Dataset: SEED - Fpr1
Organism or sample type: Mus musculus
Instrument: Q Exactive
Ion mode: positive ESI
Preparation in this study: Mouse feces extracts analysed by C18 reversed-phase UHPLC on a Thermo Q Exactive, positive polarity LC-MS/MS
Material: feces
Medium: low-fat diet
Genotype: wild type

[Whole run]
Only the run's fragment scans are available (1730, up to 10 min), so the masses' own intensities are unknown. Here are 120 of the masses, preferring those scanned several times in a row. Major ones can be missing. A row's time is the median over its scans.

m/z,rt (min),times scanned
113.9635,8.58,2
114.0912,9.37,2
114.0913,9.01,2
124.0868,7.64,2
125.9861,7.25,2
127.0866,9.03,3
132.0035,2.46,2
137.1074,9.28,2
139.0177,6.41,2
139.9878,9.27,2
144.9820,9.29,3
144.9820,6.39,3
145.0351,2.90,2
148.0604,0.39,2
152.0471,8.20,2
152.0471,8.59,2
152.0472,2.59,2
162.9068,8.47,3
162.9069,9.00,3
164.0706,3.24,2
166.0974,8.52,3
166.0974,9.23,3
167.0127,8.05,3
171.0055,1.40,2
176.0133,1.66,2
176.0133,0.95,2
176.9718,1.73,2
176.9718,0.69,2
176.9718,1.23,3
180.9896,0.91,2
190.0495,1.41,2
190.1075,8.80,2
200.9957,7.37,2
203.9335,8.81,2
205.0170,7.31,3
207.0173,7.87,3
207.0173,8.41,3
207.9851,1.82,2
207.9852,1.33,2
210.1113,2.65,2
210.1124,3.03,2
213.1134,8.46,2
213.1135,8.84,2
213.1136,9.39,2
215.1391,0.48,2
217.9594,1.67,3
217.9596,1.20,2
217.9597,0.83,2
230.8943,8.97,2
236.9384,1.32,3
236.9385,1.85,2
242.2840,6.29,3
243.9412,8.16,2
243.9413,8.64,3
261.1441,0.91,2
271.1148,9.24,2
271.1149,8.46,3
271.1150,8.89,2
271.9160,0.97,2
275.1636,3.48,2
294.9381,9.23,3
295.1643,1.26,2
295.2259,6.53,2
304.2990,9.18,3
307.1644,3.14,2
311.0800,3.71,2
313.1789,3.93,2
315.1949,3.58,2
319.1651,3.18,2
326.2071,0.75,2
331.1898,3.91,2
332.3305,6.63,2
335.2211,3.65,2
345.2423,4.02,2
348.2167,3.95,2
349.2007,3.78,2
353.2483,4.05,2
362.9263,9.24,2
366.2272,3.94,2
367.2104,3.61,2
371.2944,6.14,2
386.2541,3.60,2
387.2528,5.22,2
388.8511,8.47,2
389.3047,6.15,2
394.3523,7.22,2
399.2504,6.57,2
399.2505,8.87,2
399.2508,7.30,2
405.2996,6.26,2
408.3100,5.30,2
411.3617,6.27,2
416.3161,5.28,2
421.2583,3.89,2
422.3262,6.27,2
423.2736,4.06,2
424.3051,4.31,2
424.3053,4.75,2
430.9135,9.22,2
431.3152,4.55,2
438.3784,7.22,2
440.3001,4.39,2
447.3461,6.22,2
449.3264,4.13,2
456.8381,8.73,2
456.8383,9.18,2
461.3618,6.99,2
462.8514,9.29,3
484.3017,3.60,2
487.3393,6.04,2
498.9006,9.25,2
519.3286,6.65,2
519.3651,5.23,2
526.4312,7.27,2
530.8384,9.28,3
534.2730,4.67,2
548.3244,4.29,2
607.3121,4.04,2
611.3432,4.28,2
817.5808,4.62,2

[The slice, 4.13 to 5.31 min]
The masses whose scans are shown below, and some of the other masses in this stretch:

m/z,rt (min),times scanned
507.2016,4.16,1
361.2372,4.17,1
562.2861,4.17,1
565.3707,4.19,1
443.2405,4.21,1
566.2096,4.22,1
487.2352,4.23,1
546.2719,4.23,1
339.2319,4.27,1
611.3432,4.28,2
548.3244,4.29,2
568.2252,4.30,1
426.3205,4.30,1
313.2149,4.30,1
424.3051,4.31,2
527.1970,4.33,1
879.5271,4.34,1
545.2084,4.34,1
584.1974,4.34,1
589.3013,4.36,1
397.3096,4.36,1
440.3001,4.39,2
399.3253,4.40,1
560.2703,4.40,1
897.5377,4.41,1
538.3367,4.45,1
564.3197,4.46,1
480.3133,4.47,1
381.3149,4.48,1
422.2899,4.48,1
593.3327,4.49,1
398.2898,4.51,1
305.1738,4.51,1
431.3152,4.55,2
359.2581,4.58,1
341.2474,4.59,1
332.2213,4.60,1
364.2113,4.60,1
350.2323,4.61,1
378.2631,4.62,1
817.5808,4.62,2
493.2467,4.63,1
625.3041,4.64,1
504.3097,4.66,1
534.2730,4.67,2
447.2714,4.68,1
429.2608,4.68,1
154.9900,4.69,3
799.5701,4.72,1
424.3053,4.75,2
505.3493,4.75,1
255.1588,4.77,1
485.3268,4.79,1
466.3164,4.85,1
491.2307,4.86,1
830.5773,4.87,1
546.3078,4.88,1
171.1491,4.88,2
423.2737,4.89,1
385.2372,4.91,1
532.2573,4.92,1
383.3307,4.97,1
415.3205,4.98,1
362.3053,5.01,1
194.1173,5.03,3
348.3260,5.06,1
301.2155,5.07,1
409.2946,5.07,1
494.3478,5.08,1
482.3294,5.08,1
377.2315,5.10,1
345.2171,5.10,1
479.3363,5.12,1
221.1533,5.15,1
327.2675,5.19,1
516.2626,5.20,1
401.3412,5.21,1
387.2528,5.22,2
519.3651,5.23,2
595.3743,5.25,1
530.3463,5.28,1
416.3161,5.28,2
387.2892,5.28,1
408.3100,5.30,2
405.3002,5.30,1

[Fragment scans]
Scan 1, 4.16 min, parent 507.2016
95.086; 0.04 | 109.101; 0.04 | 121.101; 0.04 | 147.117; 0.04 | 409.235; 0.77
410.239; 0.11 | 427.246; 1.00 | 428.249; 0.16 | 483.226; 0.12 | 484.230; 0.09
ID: C24H36NaO8S+; most likely C24H36O8S as [M+Na]+. No structure assigned.
Fragment ions:
- 95.086 C7H11+
- 109.101 C8H13+
- 121.101 C9H13+
- 147.117 C11H15+
- 409.235 C24H34NaO4+
- 427.246 C24H36NaO5+

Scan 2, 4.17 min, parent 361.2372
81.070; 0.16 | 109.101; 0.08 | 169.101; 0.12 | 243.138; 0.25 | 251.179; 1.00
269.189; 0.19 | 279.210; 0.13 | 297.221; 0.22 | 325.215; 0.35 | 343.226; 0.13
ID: The ion is C22H33O4+.
Fragment ions:
- 81.070 C6H9+
- 109.101 C8H13+
- 169.101 C13H13+
- 243.138 C16H19O2+
- 251.179 C19H23+
- 269.189 C19H25O+
- 279.210 C21H27+
- 297.221 C21H29O+
- 325.215 C22H29O2+
- 343.226 C22H31O3+

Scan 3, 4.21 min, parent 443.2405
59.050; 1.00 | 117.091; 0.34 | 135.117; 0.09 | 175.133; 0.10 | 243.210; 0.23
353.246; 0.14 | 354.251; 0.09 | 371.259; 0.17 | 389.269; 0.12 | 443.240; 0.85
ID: Best ion formula, uncertain: C24H36NaO6+.
Fragment ions:
- 59.050 C3H7O+
- 117.091 C6H13O2+
- 135.117 C10H15+
- 175.133 C9H19O3+
- 243.210 C18H27+
- 443.240 C24H36NaO6+ (precursor)

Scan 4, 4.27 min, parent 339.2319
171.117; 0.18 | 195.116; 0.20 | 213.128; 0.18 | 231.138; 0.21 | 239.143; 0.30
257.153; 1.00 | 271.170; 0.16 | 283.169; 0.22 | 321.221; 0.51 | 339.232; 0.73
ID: Best ion formula, uncertain: C23H31O2+.
Fragment ions:
- 171.117 C13H15+
- 195.116 C15H15+
- 213.128 C15H17O+
- 231.138 C15H19O2+
- 239.143 C17H19O+
- 257.153 C17H21O2+
- 271.170 C18H23O2+
- 283.169 C19H23O2+
- 321.221 C23H29O+
- 339.232 C23H31O2+ (precursor)

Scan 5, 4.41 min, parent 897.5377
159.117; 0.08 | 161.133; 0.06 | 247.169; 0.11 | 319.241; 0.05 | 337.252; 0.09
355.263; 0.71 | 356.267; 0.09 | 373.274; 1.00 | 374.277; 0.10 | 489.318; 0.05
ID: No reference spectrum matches. No confident formula. Small ions: 161.133 C12H17+, 159.117 C12H15+.

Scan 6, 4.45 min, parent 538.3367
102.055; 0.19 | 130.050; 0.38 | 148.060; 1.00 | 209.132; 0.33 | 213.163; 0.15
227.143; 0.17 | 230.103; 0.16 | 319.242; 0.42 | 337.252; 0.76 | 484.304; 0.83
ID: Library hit: Glu-CA; C29H47NO8; [M+H]+; CC(CCC(=O)NC(CCC(=O)O)C(=O)O)C1CCC2C3C(O)CC4CC(O)CCC4(C)C3CC(O)C12C.
Fragment ions:
- 102.055 C4H8NO2+
- 130.050 C5H8NO3+
- 148.060 C5H10NO4+
- 209.132 C16H17+
- 213.163 C16H21+
- 227.143 C16H19O+
- 230.103 C10H16NO5+
- 484.304 C29H42NO5+

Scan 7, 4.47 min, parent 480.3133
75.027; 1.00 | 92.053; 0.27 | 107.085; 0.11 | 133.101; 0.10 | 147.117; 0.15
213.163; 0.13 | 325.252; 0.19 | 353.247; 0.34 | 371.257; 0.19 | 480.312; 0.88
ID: Level 3: related to the [M+H]+ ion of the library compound, CSCCNC1CCC2(C)C(C1)CC(O)C1C2CC(O)C2(C)C(C(C)CCC(=O)O)CCC12, with -H2 (-2.0157 Da). Likely C27H45NO4S, observed as [M+H]+. The scaffold is a hypothesis.
Fragment ions:
- 75.027 C3H7S+
- 92.053 C3H10NS+
- 107.085 C8H11+
- 133.101 C10H13+
- 147.117 C11H15+
- 213.163 C16H21+
- 353.247 C24H33O2+
- 480.312 C27H46NO4S+ (precursor)

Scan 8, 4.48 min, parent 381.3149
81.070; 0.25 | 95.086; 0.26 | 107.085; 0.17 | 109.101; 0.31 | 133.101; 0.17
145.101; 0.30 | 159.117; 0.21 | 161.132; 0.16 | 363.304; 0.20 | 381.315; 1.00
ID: The ion is C27H41O+. May be an in-source fragment.
Fragment ions:
- 81.070 C6H9+
- 95.086 C7H11+
- 107.085 C8H11+
- 109.101 C8H13+
- 133.101 C10H13+
- 145.101 C11H13+
- 159.117 C12H15+
- 161.132 C12H17+
- 363.304 C27H39+
- 381.315 C27H41O+ (precursor)

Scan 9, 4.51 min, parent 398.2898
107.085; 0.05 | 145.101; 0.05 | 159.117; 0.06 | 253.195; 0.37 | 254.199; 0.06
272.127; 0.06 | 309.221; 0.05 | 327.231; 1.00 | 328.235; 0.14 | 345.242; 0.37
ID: C22H40NO5+; most likely C22H36O5 as [M+NH4]+. No structure assigned. Likely class: Steroids and steroid derivatives.
Fragment ions:
- 107.085 C8H11+
- 145.101 C11H13+
- 159.117 C12H15+
- 253.195 C19H25+
- 309.221 C22H29O+
- 327.231 C22H31O2+
- 345.242 C22H33O3+
Candidates for C22H36O5 [M+NH4]+, with the chance of each:
- Bisnorcholic acid, CC(C(=O)O)C1CCC2C3C(O)CC4CC(O)CCC4(C)C3CC(O)C12C 0.40
- Dinoravicholic acid, CC(C(=O)O)C1C(O)CC2C3C(O)CC4CC(O)CCC4(C)C3CCC21C 0.08
- Dinorhyocholic acid, CC(C(=O)O)C1CCC2C3C(O)C(O)C4CC(O)CCC4(C)C3CCC12C 0.05
- other 0.47

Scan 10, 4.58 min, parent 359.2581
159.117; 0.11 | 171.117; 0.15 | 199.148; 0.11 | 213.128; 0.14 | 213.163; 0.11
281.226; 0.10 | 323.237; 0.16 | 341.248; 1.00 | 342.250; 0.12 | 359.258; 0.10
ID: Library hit: CC(CC(=O)O)C1CCC2C3C(O)CC4CC(O)CCC4(C)C3CC(O)C12C; C23H38O5; [M+H-2H2O]+.
Fragment ions:
- 159.117 C12H15+
- 171.117 C13H15+
- 199.148 C15H19+
- 213.128 C15H17O+
- 213.163 C16H21+
- 281.226 C21H29+
- 323.237 C23H31O+
- 341.248 C23H33O2+
- 359.258 C23H35O3+ (precursor)

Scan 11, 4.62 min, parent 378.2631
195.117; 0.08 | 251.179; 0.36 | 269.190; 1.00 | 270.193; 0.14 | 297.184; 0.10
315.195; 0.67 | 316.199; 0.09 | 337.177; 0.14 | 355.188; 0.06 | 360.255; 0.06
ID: C22H36NO4+; most likely C22H32O4 as [M+NH4]+. No structure assigned. Likely class: Prenol lipids.
Fragment ions:
- 195.117 C15H15+
- 251.179 C19H23+
- 269.190 C19H25O+
- 297.184 C20H25O2+
- 315.195 C20H27O3+

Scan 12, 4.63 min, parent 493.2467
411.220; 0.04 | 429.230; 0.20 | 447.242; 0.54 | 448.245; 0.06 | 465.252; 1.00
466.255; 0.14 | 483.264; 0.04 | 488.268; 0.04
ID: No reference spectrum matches. Candidate ion formulas, none certain: C32H33N2O3+, score 0.21. Neutral losses: CO to 465.252, CH2O2 to 447.242, CH2O2 + H2O to 429.230.

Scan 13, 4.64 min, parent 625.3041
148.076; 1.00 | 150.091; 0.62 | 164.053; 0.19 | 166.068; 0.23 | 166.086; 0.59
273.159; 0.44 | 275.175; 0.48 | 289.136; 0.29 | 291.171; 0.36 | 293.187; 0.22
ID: C33H45N4O6S+; most likely C33H44N4O6S as [M+H]+. No structure assigned.
Fragment ions:
- 148.076 C9H10NO+
- 150.091 C9H12NO+
- 164.053 C9H10NS+
- 166.068 C9H12NS+
- 166.086 C9H12NO2+
- 273.159 C16H21N2O2+
- 275.175 C16H23N2O2+
- 289.136 C16H21N2OS+
- 291.171 C16H23N2O3+
- 293.187 C16H25N2O3+

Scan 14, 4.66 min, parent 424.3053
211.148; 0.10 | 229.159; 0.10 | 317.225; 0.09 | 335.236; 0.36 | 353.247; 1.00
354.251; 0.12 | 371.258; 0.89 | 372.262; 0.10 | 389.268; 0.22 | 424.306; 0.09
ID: Likely 3-alpha-7-beta-12-keto, CC(CCC(=O)O)C1CCC2C3C(O)CC4CC(O)CCC4(C)C3CC(=O)C12C or a close isomer (C24H38O5, [M+NH4]+). Likely class: Steroids and steroid derivatives.
Fragment ions:
- 211.148 C16H19+
- 229.159 C16H21O+
- 335.236 C24H31O+
- 353.247 C24H33O2+
- 371.258 C24H35O3+
- 389.268 C24H37O4+
- 424.306 C24H42NO5+ (precursor)
Candidates for C24H38O5 [M+NH4]+, with the chance of each:
- 3-alpha-7-beta-12-keto, CC(CCC(=O)O)C1CCC2C3C(O)CC4CC(O)CCC4(C)C3CC(=O)C12C 0.29
- CC(CCC(=O)O)C1CCC2C3C(=O)C(O)C4CC(O)CCC4(C)C3CCC12C 0.05
- 3alpha,12beta-Dihydroxy-11-oxo-5beta-cholan-24-oic Acid, CC(CCC(=O)O)C1CCC2C3CCC4CC(O)CCC4(C)C3C(=O)C(O)C12C 0.04
- CC(CCC(=O)O)C1CCC2C3OC(=O)CC4CC(O)CCC4(C)C3CCC12C 0.03
- CC(CCC(=O)O)C1CC(=O)C2C3CCC4CC(O)CCC4(C)C3CC(O)C12C 0.03
- other 0.56

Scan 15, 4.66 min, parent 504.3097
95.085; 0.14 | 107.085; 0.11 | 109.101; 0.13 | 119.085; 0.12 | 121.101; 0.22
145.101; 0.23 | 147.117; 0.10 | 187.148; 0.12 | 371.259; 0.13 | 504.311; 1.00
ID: Best ion formula, uncertain: C27H47NNaO4S+. Another ion of the same compound would help confirm this.
Fragment ions:
- 95.085 C7H11+
- 107.085 C8H11+
- 109.101 C8H13+
- 119.085 C9H11+
- 121.101 C9H13+
- 145.101 C11H13+
- 147.117 C11H15+
- 187.148 C14H19+
- 504.311 C27H47NNaO4S+ (precursor)

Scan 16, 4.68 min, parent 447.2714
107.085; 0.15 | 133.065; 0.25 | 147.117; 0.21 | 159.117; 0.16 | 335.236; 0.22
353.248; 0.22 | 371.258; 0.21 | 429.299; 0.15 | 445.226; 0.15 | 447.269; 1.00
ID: Best ion formula, uncertain: C24H40NaO6+.
Fragment ions:
- 107.085 C8H11+
- 133.065 C9H9O+
- 147.117 C11H15+
- 159.117 C12H15+
- 353.248 C24H33O2+
- 371.258 C24H35O3+
- 447.269 C24H40NaO6+ (precursor)
Candidates for C24H40O6 [M+Na]+, with the chance of each:
- CC(CCC(=O)O)C1CCC2C3C(O)C(O)C4CC(O)CCC4(C)C3CC(O)C12C 0.07
- CC(CCC(=O)O)C1CCC2C3C(O)C(O)C4CC(O)C(O)CC4(C)C3CCC12C 0.04
- other 0.89

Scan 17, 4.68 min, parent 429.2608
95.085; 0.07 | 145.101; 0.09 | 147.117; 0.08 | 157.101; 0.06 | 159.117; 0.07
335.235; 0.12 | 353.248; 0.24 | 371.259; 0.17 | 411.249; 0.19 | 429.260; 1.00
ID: Elutes with scan 14, and together they fit one molecule, C24H38O5, as [M+NH4]+ there and [M+Na]+ here. From this scan alone: Tentatively CC(CCC(=O)O)C1CCC2C3C(=O)C(O)C4CC(O)CCC4(C)C3CCC12C or a related isomer (C24H38O5, [M+Na]+). Likely class: Steroids and steroid derivatives.
Fragment ions:
- 95.085 C7H11+
- 145.101 C11H13+
- 147.117 C11H15+
- 157.101 C12H13+
- 159.117 C12H15+
- 335.235 C22H32NaO+
- 353.248 C24H33O2+
- 371.259 C24H35O3+
- 411.249 C24H36NaO4+
- 429.260 C24H38NaO5+ (precursor)

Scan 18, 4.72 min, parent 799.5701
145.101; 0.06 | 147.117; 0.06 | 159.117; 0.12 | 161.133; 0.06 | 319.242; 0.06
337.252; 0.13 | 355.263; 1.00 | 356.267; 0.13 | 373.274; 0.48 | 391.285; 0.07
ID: Best ion formula, uncertain: C48H79O9+. Another ion of the same compound would help confirm this.
Fragment ions:
- 145.101 C11H13+
- 147.117 C11H15+
- 159.117 C12H15+
- 161.133 C12H17+
- 319.242 C24H31+
- 337.252 C24H33O+
- 355.263 C24H35O2+
- 373.274 C24H37O3+
- 391.285 C24H39O4+

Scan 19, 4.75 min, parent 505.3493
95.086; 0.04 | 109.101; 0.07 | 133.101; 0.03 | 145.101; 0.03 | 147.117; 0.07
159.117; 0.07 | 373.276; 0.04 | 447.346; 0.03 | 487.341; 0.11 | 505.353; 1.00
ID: Best ion formula, uncertain: C28H50NaO6+.
Fragment ions:
- 95.086 C7H11+
- 109.101 C8H13+
- 133.101 C10H13+
- 145.101 C11H13+
- 147.117 C11H15+
- 159.117 C12H15+
- 487.341 C28H48NaO5+
- 505.353 C28H50NaO6+ (precursor)

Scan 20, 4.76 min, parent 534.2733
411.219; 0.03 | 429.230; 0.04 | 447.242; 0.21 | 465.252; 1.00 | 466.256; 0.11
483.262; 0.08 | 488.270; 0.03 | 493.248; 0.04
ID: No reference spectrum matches. Candidate ion formulas, none certain: C25H44NO9S+, score 0.50. Top candidate: [M+H]+ of C25H43NO9S. Under C25H44NO9S+: fragment formulas: 493.248 C23H41O9S+, 465.252 C22H41O8S+, 447.242 C22H39O7S+, 429.230 C22H37O6S+.

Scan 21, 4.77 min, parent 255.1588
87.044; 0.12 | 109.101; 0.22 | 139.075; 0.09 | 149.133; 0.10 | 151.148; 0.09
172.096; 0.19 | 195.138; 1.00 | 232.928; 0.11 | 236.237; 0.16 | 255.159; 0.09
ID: C14H23O4+; most likely C14H22O4 as [M+H]+. No structure assigned.
Fragment ions:
- 87.044 C4H7O2+
- 109.101 C8H13+
- 139.075 C8H11O2+
- 149.133 C11H17+
- 151.148 C11H19+
- 195.138 C12H19O2+
- 255.159 C14H23O4+ (precursor)

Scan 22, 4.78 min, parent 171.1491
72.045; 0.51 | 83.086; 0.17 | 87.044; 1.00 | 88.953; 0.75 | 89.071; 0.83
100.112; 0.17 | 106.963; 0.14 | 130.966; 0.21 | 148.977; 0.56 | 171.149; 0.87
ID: C9H19N2O+; most likely C9H18N2O as [M+H]+. No structure assigned. Much of the strong signal is not assigned to this ion.

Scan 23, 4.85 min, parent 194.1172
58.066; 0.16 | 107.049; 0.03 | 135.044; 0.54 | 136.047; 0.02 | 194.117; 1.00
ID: Tentatively (4-carboxyphenyl)methyl-trimethylazanium, C[N+](C)(C)Cc1ccc(C(=O)O)cc1 (C11H16NO2, [M]+).
Fragment ions:
- 58.066 C3H8N+
- 107.049 C7H7O+
- 135.044 C8H7O2+
- 194.117 C11H16NO2+ (precursor)
Candidates for C11H16NO2 [M]+, with the chance of each:
- (4-carboxyphenyl)methyl-trimethylazanium, C[N+](C)(C)Cc1ccc(C(=O)O)cc1 0.58
- (3-carboxyphenyl)methyl-trimethylazanium, C[N+](C)(C)Cc1cccc(C(=O)O)c1 0.06
- other 0.36

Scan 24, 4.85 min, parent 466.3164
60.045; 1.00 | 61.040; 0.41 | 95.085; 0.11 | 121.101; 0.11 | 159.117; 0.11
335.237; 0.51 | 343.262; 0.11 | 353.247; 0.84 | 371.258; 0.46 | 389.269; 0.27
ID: Best ion formula, uncertain: C26H44NO6+. Likely class: Steroids and steroid derivatives.
Fragment ions:
- 95.085 C7H11+
- 121.101 C9H13+
- 159.117 C12H15+
- 335.237 C24H31O+
- 343.262 C23H35O2+
- 353.247 C24H33O2+
- 371.258 C24H35O3+
- 389.269 C24H37O4+

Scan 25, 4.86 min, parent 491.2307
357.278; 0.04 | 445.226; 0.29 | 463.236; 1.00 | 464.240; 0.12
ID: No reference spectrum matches. Candidate ion formulas, none certain: C26H36ClN2O5+, score 0.09; C30H32N2NaO3+, score 0.09. Neutral losses: CO to 463.236, CH2O2 to 445.226.

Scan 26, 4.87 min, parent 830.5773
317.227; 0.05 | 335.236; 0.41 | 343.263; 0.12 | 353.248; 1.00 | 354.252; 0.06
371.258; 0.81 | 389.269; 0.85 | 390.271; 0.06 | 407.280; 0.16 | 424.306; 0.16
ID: Best ion formula, uncertain: C48H80NO10+. Another ion of the same compound would help confirm this.
Fragment ions:
- 317.227 C24H29+
- 335.236 C24H31O+
- 343.263 C23H35O2+
- 353.248 C24H33O2+
- 371.258 C24H35O3+
- 389.269 C24H37O4+
- 407.280 C24H39O5+
- 424.306 C24H42NO5+

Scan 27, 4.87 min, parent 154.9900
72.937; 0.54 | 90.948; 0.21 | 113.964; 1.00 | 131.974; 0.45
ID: Reads as inorganic or metal-containing ion.

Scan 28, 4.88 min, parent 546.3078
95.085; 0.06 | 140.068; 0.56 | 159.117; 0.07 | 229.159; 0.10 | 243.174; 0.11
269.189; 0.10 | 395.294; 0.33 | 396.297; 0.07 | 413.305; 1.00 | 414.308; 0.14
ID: Best ion formula, uncertain: C27H48NO8S+.

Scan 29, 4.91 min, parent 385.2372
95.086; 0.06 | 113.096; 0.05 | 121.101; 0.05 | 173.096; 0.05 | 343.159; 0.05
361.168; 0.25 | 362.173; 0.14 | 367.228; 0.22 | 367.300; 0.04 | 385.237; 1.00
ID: Best ion formula, uncertain: C24H33O4+.
Fragment ions:
- 95.086 C7H11+
- 113.096 C7H13O+
- 121.101 C9H13+
- 173.096 C12H13O+
- 367.228 C24H31O3+
- 385.237 C24H33O4+ (precursor)
Candidates for C24H32O4 [M+H]+, with the chance of each:
- Resibufogenin, CC12CCC(O)CC1CCC1C2CCC2(C)C(c3ccc(=O)oc3)CC3OC312 0.36
- other 0.64

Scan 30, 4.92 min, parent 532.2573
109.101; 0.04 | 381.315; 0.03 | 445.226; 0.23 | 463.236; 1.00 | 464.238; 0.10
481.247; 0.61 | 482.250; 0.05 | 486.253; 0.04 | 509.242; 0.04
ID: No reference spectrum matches. Candidate ion formulas, none certain: C25H42NO9S+, score 0.65. Under C25H42NO9S+: fragments: 463.236 C22H39O8S+, 445.226 C22H37O7S+.

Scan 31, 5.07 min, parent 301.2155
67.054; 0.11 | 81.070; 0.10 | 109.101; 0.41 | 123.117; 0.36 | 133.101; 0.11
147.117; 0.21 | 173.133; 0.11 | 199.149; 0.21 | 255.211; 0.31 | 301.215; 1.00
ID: The ion is C20H29O2+.
Fragment ions:
- 67.054 C5H7+
- 81.070 C6H9+
- 109.101 C8H13+
- 123.117 C9H15+
- 133.101 C10H13+
- 147.117 C11H15+
- 173.133 C13H17+
- 199.149 C15H19+
- 255.211 C19H27+
- 301.215 C20H29O2+ (precursor)

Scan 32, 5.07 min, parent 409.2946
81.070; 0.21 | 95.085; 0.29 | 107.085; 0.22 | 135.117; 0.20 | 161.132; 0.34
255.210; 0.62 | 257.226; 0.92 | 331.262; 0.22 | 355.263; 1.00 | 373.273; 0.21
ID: The ion is C24H41O5+. Likely class: Steroids and steroid derivatives.
Fragment ions:
- 81.070 C6H9+
- 95.085 C7H11+
- 107.085 C8H11+
- 135.117 C10H15+
- 161.132 C12H17+
- 257.226 C19H29+
- 331.262 C22H35O2+
- 355.263 C24H35O2+
- 373.273 C24H37O3+

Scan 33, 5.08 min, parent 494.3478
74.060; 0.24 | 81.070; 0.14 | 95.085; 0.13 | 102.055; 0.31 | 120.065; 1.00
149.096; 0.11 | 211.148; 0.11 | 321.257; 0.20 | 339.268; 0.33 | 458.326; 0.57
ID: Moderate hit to Thr-DCA, CC(O)C(NC(=O)CCC(C)C1CCC2C3CCC4CC(O)CCC4(C)C3CC(O)C12C)C(=O)O; C28H47NO6 as [M+H]+. The formula is firmer than the structure. Ambiguous: Thr-UDCA (CC(O)C(NC(=O)CCC(C)C1CCC2C3C(O)CC4CC(O)CCC4(C)C3CCC12C)C(=O)O) fits too.
Fragment ions:
- 81.070 C6H9+
- 95.085 C7H11+
- 102.055 C4H8NO2+
- 120.065 C4H10NO3+
- 211.148 C16H19+
- 458.326 C28H44NO4+

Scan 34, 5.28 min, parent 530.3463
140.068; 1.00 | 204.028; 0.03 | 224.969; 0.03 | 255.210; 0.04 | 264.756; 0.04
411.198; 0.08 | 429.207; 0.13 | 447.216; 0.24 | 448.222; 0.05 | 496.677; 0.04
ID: Tentatively Val-CA, CC(C)C(NC(=O)CCC(C)C1CCC2C3C(O)CC4CC(O)CCC4(C)C3CC(O)C12C)C(=O)O or a related isomer (C29H49NO6, [M+Na]+).
Fragment ions:
- 140.068 C5H11NNaO2+
- 255.210 C19H27+

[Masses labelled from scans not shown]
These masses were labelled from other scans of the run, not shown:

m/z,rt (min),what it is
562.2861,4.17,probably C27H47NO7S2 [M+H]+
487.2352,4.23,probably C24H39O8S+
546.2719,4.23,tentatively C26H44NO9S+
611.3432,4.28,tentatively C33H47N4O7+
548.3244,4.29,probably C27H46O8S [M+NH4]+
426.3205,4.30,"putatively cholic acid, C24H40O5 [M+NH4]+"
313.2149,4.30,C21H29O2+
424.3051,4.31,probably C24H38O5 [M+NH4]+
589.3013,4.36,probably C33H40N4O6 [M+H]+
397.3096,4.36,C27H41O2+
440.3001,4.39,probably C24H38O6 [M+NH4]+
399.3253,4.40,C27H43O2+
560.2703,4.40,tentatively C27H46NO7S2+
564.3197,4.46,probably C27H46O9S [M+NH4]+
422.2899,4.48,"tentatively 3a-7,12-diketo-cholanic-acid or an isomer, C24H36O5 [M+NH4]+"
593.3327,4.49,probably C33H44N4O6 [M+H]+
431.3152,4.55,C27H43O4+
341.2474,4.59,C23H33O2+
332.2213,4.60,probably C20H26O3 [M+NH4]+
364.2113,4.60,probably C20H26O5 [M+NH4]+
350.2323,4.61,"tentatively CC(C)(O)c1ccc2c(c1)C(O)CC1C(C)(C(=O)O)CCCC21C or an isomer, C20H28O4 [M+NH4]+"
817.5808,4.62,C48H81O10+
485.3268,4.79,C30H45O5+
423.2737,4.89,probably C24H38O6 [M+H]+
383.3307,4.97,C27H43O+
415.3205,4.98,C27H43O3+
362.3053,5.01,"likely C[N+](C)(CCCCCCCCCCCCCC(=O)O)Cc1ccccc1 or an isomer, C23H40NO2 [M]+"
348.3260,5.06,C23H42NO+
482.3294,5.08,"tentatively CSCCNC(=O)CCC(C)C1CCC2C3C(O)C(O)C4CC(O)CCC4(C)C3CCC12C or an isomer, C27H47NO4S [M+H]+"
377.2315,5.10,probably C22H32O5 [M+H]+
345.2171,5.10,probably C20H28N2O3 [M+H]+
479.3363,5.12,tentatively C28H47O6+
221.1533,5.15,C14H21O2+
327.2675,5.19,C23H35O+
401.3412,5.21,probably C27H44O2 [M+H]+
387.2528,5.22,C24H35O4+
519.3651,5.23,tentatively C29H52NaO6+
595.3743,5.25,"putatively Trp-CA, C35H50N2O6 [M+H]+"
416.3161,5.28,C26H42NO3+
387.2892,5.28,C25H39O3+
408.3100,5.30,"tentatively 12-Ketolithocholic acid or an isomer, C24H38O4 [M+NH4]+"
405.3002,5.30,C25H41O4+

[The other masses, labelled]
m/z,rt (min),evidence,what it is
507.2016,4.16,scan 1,probably C24H36O8S [M+Na]+
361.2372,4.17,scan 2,C22H33O4+
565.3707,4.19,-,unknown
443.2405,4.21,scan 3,tentatively C24H36NaO6+
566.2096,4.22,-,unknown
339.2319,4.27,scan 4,tentatively C23H31O2+
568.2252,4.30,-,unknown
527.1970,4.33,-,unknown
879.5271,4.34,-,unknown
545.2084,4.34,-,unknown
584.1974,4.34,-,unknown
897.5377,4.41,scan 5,unknown
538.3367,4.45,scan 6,"putatively Glu-CA, C29H47NO8 [M+H]+"
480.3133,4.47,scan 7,probably C27H45NO4S [M+H]+
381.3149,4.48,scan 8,C27H41O+
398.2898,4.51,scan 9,probably C22H36O5 [M+NH4]+
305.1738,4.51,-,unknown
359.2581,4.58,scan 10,"putatively CC(CC(=O)O)C1CCC2C3C(O)CC4CC(O)CCC4(C)C3CC(O)C12C, C23H38O5 [M+H-2H2O]+"
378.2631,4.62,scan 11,probably C22H32O4 [M+NH4]+
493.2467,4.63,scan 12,unknown
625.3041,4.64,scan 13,probably C33H44N4O6S [M+H]+
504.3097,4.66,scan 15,tentatively C27H47NNaO4S+
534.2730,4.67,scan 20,unknown
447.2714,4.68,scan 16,tentatively C24H40NaO6+
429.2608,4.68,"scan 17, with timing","tentatively CC(CCC(=O)O)C1CCC2C3C(=O)C(O)C4CC(O)CCC4(C)C3CCC12C or an isomer, C24H38O5 [M+Na]+, though it may just be [M+Na]+ of the molecule that gives 424.3053 (likely 3-alpha-7-beta-12-keto or an isomer)"
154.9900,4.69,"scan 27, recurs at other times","probably an inorganic or metal-containing ion (perhaps background, or a peak's tail)"
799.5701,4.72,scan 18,tentatively C48H79O9+
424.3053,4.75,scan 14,"likely 3-alpha-7-beta-12-keto or an isomer, C24H38O5 [M+NH4]+"
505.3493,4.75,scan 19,tentatively C28H50NaO6+
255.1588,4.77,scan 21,probably C14H22O4 [M+H]+
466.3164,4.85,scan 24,tentatively C26H44NO6+
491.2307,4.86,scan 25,unknown
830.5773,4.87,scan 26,tentatively C48H80NO10+
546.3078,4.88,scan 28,tentatively C27H48NO8S+
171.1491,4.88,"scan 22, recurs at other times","probably C9H18N2O [M+H]+ (the spectrum may be mixed) (perhaps background, or a peak's tail)"
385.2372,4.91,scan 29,tentatively C24H33O4+
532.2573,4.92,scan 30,unknown
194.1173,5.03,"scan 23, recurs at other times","tentatively (4-carboxyphenyl)methyl-trimethylazanium, C11H16NO2 [M]+, usually a lab contaminant (perhaps background, or a peak's tail)"
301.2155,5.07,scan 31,C20H29O2+
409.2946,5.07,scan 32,C24H41O5+
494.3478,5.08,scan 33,"tentatively Thr-DCA or an isomer, C28H47NO6 [M+H]+"
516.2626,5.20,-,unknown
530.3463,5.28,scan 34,"tentatively Val-CA or an isomer, C29H49NO6 [M+Na]+"